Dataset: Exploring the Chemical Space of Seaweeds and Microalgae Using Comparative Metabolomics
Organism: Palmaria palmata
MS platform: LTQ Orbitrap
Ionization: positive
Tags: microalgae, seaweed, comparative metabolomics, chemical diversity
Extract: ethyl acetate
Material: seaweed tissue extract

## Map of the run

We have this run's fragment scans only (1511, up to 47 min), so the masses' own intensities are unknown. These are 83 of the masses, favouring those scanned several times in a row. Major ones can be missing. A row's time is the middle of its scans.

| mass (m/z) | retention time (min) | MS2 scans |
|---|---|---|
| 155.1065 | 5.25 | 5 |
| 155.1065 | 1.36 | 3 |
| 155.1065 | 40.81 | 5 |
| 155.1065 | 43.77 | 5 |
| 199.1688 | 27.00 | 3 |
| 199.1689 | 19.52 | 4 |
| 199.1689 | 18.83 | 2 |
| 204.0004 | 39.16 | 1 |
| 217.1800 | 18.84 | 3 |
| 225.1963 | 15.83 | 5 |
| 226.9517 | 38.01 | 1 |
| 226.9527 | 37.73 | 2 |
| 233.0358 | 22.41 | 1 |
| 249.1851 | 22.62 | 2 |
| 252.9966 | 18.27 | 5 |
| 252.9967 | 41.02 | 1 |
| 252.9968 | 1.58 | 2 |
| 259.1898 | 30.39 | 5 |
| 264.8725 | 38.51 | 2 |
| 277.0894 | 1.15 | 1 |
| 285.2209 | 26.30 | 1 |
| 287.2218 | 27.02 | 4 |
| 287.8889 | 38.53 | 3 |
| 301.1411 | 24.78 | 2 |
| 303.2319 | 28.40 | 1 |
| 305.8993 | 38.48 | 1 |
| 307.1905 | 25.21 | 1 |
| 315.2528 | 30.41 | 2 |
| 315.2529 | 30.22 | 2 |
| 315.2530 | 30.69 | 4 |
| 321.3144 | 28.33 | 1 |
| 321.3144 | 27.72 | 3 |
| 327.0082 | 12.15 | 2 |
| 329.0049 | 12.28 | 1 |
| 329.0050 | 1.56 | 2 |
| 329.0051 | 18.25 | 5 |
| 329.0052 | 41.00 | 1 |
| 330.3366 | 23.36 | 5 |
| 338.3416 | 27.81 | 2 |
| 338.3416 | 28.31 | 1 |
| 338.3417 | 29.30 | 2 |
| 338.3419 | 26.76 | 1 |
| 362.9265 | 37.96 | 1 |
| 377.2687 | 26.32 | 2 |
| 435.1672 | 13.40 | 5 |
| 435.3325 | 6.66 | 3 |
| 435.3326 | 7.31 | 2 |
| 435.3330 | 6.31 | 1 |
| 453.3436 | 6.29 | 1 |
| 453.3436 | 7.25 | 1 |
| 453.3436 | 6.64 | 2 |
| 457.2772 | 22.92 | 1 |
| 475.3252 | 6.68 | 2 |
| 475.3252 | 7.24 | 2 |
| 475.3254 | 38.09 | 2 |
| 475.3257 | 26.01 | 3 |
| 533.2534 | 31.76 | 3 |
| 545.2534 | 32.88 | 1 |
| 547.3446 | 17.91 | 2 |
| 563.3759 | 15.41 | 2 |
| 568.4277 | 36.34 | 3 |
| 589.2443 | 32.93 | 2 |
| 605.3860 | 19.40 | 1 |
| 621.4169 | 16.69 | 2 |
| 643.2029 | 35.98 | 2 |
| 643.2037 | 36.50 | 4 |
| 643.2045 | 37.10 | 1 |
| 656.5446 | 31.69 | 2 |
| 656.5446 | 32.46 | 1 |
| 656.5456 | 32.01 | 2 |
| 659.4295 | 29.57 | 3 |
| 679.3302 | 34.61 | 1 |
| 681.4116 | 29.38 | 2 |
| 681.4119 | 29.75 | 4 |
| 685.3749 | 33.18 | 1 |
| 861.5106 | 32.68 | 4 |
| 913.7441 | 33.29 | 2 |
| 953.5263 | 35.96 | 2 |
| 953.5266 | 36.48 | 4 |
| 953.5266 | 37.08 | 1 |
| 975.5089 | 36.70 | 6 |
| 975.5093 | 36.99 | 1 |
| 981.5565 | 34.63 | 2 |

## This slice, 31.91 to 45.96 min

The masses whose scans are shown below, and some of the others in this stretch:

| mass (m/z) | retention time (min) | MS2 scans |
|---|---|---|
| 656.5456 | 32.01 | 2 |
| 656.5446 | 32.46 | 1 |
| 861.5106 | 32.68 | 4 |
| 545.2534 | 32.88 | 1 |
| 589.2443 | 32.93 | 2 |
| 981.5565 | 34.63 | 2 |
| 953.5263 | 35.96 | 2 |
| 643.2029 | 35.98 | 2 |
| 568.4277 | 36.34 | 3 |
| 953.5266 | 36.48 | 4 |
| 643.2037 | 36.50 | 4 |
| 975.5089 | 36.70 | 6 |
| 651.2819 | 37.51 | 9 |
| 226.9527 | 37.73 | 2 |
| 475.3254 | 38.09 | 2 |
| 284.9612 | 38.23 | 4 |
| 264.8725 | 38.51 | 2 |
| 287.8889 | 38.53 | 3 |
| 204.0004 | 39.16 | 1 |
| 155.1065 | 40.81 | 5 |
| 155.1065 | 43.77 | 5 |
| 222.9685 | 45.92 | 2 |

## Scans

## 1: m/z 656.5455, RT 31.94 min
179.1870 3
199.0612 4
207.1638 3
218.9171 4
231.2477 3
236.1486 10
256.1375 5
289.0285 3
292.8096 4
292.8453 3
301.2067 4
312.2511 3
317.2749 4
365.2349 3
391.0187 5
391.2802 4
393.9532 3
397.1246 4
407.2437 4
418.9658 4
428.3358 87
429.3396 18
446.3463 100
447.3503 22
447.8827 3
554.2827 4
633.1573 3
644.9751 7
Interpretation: Candidate ion formulas, none certain: C38H74NO7+, score 0.30. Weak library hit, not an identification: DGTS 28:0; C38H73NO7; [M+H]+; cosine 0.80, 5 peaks.

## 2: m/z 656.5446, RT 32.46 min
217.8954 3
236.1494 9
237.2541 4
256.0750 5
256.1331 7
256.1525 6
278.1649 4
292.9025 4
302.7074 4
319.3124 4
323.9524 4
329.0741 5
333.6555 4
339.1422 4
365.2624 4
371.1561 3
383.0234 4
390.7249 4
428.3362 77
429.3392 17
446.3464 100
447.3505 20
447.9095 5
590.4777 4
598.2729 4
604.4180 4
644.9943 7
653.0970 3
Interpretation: Ion formula probably C38H74NO7+.
Assigned peaks: 236.1494 = C10H22NO5+ | 256.1331 = C16H18NO2+ | 428.3362 = C24H46NO5+ | 446.3464 = C24H48NO6+

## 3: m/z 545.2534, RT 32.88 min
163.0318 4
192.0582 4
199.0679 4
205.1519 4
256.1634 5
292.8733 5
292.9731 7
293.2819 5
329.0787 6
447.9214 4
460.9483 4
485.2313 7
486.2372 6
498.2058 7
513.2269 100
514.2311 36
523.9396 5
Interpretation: Ion formula probably C34H33N4O3+.

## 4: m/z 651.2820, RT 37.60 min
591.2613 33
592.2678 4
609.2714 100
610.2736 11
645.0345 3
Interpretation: Neutral losses: C2H2O to 609.2714, C2H4O2 to 591.2613. No formula scored well. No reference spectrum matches.

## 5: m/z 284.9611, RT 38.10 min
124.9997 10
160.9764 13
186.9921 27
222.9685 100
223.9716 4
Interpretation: C6H12Cl3O4P, seen as [M+H]+. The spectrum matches Tris(2-chloroethyl) phosphate, O=P(OCCCl)(OCCCl)OCCCl (MSI level 2). A positional isomer or stereoisomer could give the same spectrum.

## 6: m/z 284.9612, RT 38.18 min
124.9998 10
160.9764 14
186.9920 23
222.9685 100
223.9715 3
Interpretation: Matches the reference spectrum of Tris(2-chloroethyl) phosphate. Formula C6H12Cl3O4P, ion [M+H]+, structure O=P(OCCCl)(OCCCl)OCCCl.

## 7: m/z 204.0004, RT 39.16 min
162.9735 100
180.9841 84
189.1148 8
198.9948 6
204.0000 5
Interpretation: Reads as inorganic or metal-containing ion.

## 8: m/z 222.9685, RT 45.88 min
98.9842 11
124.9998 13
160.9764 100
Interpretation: Ion formula probably C4H10Cl2O4P+. May be an in-source fragment.

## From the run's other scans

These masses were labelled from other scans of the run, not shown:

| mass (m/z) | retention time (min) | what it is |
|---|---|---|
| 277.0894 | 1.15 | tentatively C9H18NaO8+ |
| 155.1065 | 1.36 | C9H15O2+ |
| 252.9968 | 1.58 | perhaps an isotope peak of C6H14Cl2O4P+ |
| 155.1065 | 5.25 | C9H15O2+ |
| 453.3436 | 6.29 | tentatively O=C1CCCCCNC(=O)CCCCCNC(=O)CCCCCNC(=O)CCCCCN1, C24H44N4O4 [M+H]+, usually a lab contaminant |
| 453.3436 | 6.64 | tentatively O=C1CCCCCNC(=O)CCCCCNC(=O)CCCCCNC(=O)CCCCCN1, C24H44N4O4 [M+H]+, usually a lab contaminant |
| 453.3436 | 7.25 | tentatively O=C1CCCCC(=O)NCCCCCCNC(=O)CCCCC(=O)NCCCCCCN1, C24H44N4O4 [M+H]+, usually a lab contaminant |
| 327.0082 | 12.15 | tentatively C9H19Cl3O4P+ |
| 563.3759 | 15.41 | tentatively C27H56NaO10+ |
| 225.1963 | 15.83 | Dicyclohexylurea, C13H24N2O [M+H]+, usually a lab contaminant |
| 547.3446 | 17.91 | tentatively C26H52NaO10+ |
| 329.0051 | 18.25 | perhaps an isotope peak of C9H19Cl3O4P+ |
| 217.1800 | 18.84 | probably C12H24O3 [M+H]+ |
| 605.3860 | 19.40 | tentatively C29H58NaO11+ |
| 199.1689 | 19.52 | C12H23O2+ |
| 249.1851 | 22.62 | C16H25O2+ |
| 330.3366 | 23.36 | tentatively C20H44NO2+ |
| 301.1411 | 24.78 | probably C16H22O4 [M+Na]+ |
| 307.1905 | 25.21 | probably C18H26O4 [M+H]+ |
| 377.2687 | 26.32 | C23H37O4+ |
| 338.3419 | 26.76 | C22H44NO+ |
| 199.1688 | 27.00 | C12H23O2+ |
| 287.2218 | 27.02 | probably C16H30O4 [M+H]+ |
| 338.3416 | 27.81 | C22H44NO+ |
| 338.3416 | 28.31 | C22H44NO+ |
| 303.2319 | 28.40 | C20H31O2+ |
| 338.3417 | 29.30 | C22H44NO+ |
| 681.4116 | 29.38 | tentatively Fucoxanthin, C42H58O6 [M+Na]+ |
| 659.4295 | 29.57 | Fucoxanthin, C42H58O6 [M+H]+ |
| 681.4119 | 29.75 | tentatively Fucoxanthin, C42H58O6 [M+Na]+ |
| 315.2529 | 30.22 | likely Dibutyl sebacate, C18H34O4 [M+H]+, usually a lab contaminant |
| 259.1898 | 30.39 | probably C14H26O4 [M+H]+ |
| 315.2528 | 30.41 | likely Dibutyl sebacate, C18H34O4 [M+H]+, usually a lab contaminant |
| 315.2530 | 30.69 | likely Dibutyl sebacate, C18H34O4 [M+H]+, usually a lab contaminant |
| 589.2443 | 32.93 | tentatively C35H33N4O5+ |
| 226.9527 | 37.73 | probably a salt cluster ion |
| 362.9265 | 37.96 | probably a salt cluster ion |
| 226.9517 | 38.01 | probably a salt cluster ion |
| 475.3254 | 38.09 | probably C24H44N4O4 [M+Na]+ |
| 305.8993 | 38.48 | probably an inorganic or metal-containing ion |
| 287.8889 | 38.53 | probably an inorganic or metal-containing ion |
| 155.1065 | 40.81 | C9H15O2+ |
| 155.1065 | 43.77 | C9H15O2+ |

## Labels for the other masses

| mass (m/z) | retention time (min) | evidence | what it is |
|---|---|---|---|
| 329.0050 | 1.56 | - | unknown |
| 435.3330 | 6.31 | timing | probably [M+H-H2O]+ of the molecule that gives 453.3436 (tentatively O=C1CCCCCNC(=O)CCCCCNC(=O)CCCCCNC(=O)CCCCCN1), usually a lab contaminant |
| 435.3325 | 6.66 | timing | probably [M+H-H2O]+ of the molecule that gives 453.3436 (tentatively O=C1CCCCCNC(=O)CCCCCNC(=O)CCCCCNC(=O)CCCCCN1), usually a lab contaminant |
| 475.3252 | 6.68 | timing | probably [M+Na]+ of the molecule that gives 453.3436 (tentatively O=C1CCCCCNC(=O)CCCCCNC(=O)CCCCCNC(=O)CCCCCN1), usually a lab contaminant |
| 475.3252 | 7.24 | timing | probably [M+Na]+ of the molecule that gives 453.3436 (tentatively O=C1CCCCC(=O)NCCCCCCNC(=O)CCCCC(=O)NCCCCCCN1), usually a lab contaminant |
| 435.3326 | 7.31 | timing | probably [M+H-H2O]+ of the molecule that gives 453.3436 (tentatively O=C1CCCCC(=O)NCCCCCCNC(=O)CCCCC(=O)NCCCCCCN1), usually a lab contaminant |
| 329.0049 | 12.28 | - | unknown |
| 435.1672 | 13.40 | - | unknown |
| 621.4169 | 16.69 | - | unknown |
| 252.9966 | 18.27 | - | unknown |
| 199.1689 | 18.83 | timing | probably [M+H-H2O]+ of the molecule that gives 217.1800 (C12H24O3) |
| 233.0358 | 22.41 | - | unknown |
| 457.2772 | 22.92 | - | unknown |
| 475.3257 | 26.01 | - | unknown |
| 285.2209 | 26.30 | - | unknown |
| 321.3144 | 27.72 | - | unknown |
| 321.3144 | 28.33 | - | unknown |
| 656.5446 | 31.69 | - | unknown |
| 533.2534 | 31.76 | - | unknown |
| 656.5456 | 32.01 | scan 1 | unknown |
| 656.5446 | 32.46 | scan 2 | tentatively C38H74NO7+ |
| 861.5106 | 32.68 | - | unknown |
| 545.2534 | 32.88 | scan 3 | tentatively C34H33N4O3+ |
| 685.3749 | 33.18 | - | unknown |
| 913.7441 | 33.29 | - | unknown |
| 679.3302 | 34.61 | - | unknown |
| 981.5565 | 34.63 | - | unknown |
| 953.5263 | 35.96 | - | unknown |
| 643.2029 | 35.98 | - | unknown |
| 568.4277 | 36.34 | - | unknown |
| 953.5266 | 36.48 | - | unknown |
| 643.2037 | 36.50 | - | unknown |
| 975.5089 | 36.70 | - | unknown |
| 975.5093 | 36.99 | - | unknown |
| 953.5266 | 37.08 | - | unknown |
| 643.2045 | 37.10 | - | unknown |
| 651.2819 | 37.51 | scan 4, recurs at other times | unknown (perhaps background, or a peak's tail) |
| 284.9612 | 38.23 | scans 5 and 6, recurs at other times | putatively Tris(2-chloroethyl) phosphate, C6H12Cl3O4P [M+H]+, usually a lab contaminant (perhaps background, or a peak's tail) |
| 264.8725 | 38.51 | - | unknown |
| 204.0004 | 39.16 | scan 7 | probably an inorganic or metal-containing ion |
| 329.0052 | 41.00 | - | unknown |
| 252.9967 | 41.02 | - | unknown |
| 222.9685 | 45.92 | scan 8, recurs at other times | tentatively C4H10Cl2O4P+ (perhaps background, or a peak's tail) |

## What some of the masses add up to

- At 6.29 min, 2 masses probably come from one molecule, tentatively O=C1CCCCCNC(=O)CCCCCNC(=O)CCCCCNC(=O)CCCCCN1 (C24H44N4O4), usually a lab contaminant: 453.3436 [M+H]+ and 435.3330 [M+H-H2O]+.
- At 6.64 min, 3 masses probably come from one molecule, tentatively O=C1CCCCCNC(=O)CCCCCNC(=O)CCCCCNC(=O)CCCCCN1 (C24H44N4O4), usually a lab contaminant: 453.3436 [M+H]+, 475.3252 [M+Na]+ and 435.3325 [M+H-H2O]+.
- At 7.25 min, 3 masses probably come from one molecule, tentatively O=C1CCCCC(=O)NCCCCCCNC(=O)CCCCC(=O)NCCCCCCN1 (C24H44N4O4), usually a lab contaminant: 453.3436 [M+H]+, 475.3252 [M+Na]+ and 435.3326 [M+H-H2O]+.
- At 18.84 min, 2 masses probably come from one molecule, C12H24O3: 217.1800 [M+H]+ and 199.1689 [M+H-H2O]+.